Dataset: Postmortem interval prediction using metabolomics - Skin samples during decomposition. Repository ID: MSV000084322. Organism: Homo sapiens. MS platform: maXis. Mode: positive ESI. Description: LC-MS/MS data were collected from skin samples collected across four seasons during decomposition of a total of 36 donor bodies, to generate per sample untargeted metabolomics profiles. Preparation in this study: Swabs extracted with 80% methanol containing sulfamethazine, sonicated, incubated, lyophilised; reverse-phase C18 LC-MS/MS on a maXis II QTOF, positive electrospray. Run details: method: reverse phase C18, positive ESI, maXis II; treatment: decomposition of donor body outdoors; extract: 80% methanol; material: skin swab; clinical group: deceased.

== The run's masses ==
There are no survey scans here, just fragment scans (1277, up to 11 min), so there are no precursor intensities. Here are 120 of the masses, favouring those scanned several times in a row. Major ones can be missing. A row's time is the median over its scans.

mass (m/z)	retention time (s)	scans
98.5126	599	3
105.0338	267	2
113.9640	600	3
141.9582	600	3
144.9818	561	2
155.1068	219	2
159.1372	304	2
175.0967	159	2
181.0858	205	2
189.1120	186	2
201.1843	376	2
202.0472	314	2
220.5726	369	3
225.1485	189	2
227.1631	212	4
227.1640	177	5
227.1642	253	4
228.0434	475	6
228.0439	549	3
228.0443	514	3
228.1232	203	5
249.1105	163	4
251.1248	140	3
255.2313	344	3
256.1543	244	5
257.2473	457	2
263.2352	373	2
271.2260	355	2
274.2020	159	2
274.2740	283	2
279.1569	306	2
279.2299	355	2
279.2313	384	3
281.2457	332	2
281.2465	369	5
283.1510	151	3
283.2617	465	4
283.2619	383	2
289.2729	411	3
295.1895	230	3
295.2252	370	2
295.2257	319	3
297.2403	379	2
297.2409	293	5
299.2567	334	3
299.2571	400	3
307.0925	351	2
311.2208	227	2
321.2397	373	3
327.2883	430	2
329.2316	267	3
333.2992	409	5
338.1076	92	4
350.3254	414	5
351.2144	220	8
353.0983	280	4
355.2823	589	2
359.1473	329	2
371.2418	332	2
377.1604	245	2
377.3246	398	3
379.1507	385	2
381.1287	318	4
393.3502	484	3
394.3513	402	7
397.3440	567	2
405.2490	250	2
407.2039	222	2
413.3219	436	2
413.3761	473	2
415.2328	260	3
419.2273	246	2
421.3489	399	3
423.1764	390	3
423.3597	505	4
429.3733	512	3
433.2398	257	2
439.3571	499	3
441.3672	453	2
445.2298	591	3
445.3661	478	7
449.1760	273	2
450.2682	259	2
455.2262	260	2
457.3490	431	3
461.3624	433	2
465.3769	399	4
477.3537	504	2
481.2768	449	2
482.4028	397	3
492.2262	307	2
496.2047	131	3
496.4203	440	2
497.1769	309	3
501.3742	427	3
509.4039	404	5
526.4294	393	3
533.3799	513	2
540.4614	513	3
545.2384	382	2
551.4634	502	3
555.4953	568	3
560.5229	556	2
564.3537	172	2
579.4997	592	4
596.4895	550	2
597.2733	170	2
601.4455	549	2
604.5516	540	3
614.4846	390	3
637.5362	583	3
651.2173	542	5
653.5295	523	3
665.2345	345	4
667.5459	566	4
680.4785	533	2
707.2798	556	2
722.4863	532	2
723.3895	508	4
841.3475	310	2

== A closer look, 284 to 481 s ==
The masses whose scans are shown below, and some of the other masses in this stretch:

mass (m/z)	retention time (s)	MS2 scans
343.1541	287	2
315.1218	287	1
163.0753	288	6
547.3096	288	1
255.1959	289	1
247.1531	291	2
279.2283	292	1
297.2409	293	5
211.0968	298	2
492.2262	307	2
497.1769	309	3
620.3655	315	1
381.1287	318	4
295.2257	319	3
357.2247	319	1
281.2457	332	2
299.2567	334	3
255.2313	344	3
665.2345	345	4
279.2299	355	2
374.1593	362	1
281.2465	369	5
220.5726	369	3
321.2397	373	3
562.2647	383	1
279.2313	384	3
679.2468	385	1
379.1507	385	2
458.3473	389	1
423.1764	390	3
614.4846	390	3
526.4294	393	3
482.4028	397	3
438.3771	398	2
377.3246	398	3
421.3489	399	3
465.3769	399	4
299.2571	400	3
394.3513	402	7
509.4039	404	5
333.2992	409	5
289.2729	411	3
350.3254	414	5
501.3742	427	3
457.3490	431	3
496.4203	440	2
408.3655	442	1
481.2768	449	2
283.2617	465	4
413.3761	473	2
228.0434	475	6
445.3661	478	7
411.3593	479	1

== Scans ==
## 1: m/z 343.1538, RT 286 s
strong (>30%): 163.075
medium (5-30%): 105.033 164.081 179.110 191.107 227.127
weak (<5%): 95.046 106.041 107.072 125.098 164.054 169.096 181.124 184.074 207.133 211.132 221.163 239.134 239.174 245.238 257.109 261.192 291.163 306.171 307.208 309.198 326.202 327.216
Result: [M+H]+ of C20H22O5; best candidate, uncertain: Di(propylene glycol) dibenzoate, CC(COCC(C)OC(=O)c1ccccc1)OC(=O)c1ccccc1. Likely class: Benzene and substituted derivatives.
Possible structures for C20H22O5 [M+H]+ (probability): Di(propylene glycol) dibenzoate, CC(COCC(C)OC(=O)c1ccccc1)OC(=O)c1ccccc1, p=0.56 | 2-(2-benzoyloxypropoxy)propyl benzoate, CC(COC(=O)c1ccccc1)OCC(C)OC(=O)c1ccccc1, p=0.11 | 3-(3-benzoyloxypropoxy)propyl benzoate, O=C(OCCCOCCCOC(=O)c1ccccc1)c1ccccc1, p=0.10 | 2-(1-benzoyloxypropan-2-yloxy)propyl benzoate, CC(COC(=O)c1ccccc1)OC(C)COC(=O)c1ccccc1, p=0.09 | none of these, p=0.14
Peaks: 105.033 C7H5O+ | 163.075 C10H11O2+ | 191.107 C12H15O2+ | 227.127 C12H19O4+

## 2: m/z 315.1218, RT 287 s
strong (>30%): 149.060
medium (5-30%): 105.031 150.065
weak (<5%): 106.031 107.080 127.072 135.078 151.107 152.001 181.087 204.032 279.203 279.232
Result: Likely Diethylene glycol dibenzoate, O=C(OCCOCCOC(=O)c1ccccc1)c1ccccc1 (C18H18O5, [M+H]+). This scan alone may not settle the call.
Possible structures for C18H18O5 [M+H]+ (probability): Diethylene glycol dibenzoate, O=C(OCCOCCOC(=O)c1ccccc1)c1ccccc1, p=0.86 | none of these, p=0.14
Peaks: 149.060 C9H9O2+ (piece *CCOC(=O)c1ccccc1) | 181.087 C10H13O3+ (piece *COCCOC(=O)c1ccccc1)

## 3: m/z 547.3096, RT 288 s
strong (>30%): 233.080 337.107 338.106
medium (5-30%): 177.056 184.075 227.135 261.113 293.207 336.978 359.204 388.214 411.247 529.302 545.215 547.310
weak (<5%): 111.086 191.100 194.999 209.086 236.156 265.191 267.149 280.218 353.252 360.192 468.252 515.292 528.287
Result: Formula candidates: C33H43N2O5+ 0.12; C28H43N4O7+ 0.10. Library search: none.

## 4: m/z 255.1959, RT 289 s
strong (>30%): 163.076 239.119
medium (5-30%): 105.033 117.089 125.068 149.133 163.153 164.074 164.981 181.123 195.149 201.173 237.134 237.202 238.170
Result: Ion formula probably C15H27O3+. This ion alone may not settle the call. Some main peaks are unassigned, so the spectrum may be mixed.

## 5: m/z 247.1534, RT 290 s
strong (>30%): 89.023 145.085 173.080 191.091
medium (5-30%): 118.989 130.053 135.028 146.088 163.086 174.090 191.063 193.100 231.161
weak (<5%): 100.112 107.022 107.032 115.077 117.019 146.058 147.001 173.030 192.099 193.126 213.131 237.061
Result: Likely dibutyl (s)-malate, CCCCOC(=O)CC(O)C(=O)OCCCC (C12H22O5, [M+H]+).
Possible structures for C12H22O5 [M+H]+ (probability): dibutyl (s)-malate, CCCCOC(=O)CC(O)C(=O)OCCCC, p=0.72 | none of these, p=0.28
Peaks: 89.023 C3H5O3+ | 135.028 C4H7O5+ | 145.085 C7H13O3+ | 173.080 C8H13O4+ (C4H10O lost) | 191.091 C8H15O5+ (C4H8 lost)

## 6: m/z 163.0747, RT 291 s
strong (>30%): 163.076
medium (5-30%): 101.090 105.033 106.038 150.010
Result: C10H11O2+; most likely C10H10O2 as [M+H]+. No structure assigned.

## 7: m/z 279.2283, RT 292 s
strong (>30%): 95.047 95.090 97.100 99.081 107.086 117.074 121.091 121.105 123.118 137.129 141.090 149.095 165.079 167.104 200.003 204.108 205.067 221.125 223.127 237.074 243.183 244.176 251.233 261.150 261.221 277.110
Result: Ion formula C18H31O2+; adduct and structure open. This scan alone may not settle the call.

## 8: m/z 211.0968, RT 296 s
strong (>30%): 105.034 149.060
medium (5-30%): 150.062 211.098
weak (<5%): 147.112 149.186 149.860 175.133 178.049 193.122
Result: Likely 2-(2-Hydroxyethoxy)ethyl benzoate, O=C(OCCOCCO)c1ccccc1 (C11H14O4, [M+H]+). Likely class: Benzene and substituted derivatives.
Possible structures for C11H14O4 [M+H]+ (probability): 2-(2-Hydroxyethoxy)ethyl benzoate, O=C(OCCOCCO)c1ccccc1, p=0.75 | none of these, p=0.25
Peaks: 105.034 C7H5O+ benzoyl | 149.060 C9H9O2+ (piece *CCOC(=O)c1ccccc1) | 211.098 C11H15O4+ (precursor)

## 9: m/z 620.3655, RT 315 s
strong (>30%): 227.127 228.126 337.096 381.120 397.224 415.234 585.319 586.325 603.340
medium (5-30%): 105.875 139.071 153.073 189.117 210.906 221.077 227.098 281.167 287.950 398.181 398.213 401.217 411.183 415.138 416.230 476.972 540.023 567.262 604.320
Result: Ion formula C30H54NO12+; adduct and structure open. This scan alone may not settle the call.
Peaks: 227.127 C12H19O4+ | 228.126 C11H18NO4+ | 397.224 C21H33O7+ | 401.217 C20H33O8+ | 411.183 C17H31O11+ | 415.234 C21H35O8+ | 416.230 C20H34NO8+ | 586.325 C29H48NO11+ | 603.340 C30H51O12+ (NH3 lost)

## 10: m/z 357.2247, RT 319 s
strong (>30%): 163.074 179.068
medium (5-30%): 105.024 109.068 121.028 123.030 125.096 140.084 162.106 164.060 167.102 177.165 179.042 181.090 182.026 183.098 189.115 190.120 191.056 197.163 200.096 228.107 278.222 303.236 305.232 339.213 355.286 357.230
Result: Losses from the precursor: C6H12O6 to 177.165. No confident formula. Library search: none.

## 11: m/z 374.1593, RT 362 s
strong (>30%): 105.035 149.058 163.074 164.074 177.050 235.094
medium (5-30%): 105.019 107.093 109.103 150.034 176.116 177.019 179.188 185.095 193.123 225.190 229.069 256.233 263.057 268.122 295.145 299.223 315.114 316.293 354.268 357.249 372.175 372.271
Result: Ion formula C20H24NO6+; adduct and structure open.
Peaks: 105.019 C3H5O4+ | 105.035 C7H5O+ | 109.103 C8H13+ | 163.074 C10H11O2+ | 177.019 C9H5O4+ | 185.095 C13H13O+ | 193.123 C12H17O2+ | 229.069 C10H13O6+ | 235.094 C13H15O4+ | 263.057 C13H11O6+

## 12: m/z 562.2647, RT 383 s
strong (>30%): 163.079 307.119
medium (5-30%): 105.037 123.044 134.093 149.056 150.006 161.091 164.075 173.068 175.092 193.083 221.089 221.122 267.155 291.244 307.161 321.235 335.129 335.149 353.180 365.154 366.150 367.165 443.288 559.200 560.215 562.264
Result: Ion formula probably C29H40NO10+. This ion alone may not settle the call.

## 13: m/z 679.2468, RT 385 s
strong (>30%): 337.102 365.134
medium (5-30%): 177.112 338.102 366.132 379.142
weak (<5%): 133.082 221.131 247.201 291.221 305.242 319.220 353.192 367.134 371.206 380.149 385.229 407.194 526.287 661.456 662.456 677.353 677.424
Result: No confident formula. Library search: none.

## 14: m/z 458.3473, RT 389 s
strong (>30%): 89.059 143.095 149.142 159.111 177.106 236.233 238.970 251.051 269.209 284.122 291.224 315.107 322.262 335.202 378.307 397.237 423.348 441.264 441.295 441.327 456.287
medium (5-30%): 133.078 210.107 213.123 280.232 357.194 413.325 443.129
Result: Losses from the precursor: CH3NO to 413.325. Fragments with one fitting formula: 89.059 C4H9O2+. Possible markers: 89.059 (polyethylene glycol unit). No confident formula. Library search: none.

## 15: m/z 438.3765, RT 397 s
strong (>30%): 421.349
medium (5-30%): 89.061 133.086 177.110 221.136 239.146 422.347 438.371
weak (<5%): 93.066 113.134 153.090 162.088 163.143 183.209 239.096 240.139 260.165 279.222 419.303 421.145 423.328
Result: C23H52NO6+; most likely C23H48O6 as [M+NH4]+. No structure assigned. This scan alone may not settle the call.
Possible structures for C23H48O6 [M+NH4]+ (probability): 2-[2-[2-[2-(2-tridecoxyethoxy)ethoxy]ethoxy]ethoxy]ethanol, CCCCCCCCCCCCCOCCOCCOCCOCCOCCO, p=0.10 | CC(C)CCCCCCCCCCOCCOCCOCCOCCOCCO, p=0.03 | none of these, p=0.87
Peaks: 421.349 C23H49O6+ (NH3 lost) | 422.347 C22H48NO6+ (CH4 lost)

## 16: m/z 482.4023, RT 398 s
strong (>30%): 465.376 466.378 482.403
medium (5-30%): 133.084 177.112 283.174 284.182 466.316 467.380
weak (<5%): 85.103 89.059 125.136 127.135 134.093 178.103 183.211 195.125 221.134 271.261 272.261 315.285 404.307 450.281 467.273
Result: Ion formula C25H56NO7+; adduct and structure open. Likely class: Organooxygen compounds.
Peaks: 283.174 C12H27O7+ | 465.376 C25H53O7+ (NH3 lost) | 482.403 C25H56NO7+ (precursor)

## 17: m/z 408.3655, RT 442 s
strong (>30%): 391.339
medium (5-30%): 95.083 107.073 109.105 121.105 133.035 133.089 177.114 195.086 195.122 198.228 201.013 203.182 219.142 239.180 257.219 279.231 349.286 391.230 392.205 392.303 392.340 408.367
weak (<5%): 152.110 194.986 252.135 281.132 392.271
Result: Ion formula probably C22H50NO5+. This ion alone may not settle the call.
Peaks: 195.122 C8H19O5+ | 203.182 C15H23+ | 391.339 C22H47O5+ (NH3 lost) | 408.367 C22H50NO5+ (precursor)

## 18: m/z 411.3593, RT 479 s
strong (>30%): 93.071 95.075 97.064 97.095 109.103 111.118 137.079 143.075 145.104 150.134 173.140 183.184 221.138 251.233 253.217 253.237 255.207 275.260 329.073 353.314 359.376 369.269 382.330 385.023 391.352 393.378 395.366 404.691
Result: Losses from the precursor: HF to 391.352. Fragments with one fitting formula: 111.118 C8H15+, 93.071 C7H9+. No confident formula. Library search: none.

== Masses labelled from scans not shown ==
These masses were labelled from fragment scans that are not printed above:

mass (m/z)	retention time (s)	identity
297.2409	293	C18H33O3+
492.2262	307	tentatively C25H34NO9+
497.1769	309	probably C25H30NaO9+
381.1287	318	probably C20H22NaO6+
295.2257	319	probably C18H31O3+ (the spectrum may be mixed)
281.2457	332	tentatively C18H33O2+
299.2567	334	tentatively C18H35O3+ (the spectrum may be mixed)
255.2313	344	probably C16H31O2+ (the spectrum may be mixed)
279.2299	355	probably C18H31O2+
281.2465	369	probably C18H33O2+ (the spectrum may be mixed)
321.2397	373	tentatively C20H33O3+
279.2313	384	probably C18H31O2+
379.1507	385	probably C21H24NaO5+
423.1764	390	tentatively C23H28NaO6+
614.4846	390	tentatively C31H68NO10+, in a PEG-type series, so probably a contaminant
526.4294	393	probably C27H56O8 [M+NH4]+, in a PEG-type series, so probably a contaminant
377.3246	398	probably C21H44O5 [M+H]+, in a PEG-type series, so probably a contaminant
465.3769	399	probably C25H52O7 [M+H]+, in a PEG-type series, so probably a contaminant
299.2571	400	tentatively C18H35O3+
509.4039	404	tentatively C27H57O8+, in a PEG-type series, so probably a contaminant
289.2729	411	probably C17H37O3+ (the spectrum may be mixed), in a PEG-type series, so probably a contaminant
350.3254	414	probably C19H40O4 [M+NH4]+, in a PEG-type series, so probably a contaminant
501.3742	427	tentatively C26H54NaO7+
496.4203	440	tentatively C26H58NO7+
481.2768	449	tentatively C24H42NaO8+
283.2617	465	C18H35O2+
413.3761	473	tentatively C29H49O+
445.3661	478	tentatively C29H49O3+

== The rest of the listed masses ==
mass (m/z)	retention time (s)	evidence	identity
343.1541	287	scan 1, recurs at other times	tentatively Di(propylene glycol) dibenzoate, C20H22O5 [M+H]+, usually a lab contaminant (perhaps background, or a peak's tail)
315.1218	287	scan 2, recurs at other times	likely Diethylene glycol dibenzoate, C18H18O5 [M+H]+, usually a lab contaminant (perhaps background, or a peak's tail)
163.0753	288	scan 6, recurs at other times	probably C10H10O2 [M+H]+ (perhaps background, or a peak's tail)
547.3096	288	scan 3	unknown
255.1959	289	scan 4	tentatively C15H27O3+ (the spectrum may be mixed)
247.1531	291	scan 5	likely dibutyl (s)-malate, C12H22O5 [M+H]+, usually a lab contaminant
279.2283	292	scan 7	probably C18H31O2+
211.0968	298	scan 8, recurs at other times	likely 2-(2-Hydroxyethoxy)ethyl benzoate, C11H14O4 [M+H]+, usually a lab contaminant (perhaps background, or a peak's tail)
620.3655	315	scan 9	probably C30H54NO12+
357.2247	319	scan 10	unknown
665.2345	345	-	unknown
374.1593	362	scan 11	C20H24NO6+
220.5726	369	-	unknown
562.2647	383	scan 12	tentatively C29H40NO10+
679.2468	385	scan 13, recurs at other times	unknown (perhaps background, or a peak's tail)
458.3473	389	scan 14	unknown
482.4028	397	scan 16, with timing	probably [M+NH4]+ of the molecule that gives 465.3769 (C25H52O7), in a PEG-type series, so probably a contaminant
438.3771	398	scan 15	probably C23H48O6 [M+NH4]+, in a PEG-type series, so probably a contaminant
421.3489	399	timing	probably [M+H]+ of the molecule that gives 438.3771 (C23H48O6), in a PEG-type series, so probably a contaminant
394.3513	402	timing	probably [M+NH4]+ of the molecule that gives 377.3246 (C21H44O5), in a PEG-type series, so probably a contaminant
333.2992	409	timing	probably [M+H]+ of the molecule that gives 350.3254 (C19H40O4), in a PEG-type series, so probably a contaminant
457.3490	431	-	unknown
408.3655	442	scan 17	tentatively C22H50NO5+
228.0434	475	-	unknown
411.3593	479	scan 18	unknown

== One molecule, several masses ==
- At 398 s, 2 masses probably come from one molecule, C23H48O6, in a PEG-type series, so probably a contaminant: 438.3771 [M+NH4]+ and 421.3489 [M+H]+.
- At 398 s, 2 masses probably come from one molecule, C21H44O5, in a PEG-type series, so probably a contaminant: 377.3246 [M+H]+ and 394.3513 [M+NH4]+.
- At 399 s, 2 masses probably come from one molecule, C25H52O7, in a PEG-type series, so probably a contaminant: 465.3769 [M+H]+ and 482.4028 [M+NH4]+.
- At 414 s, 2 masses probably come from one molecule, C19H40O4, in a PEG-type series, so probably a contaminant: 350.3254 [M+NH4]+ and 333.2992 [M+H]+.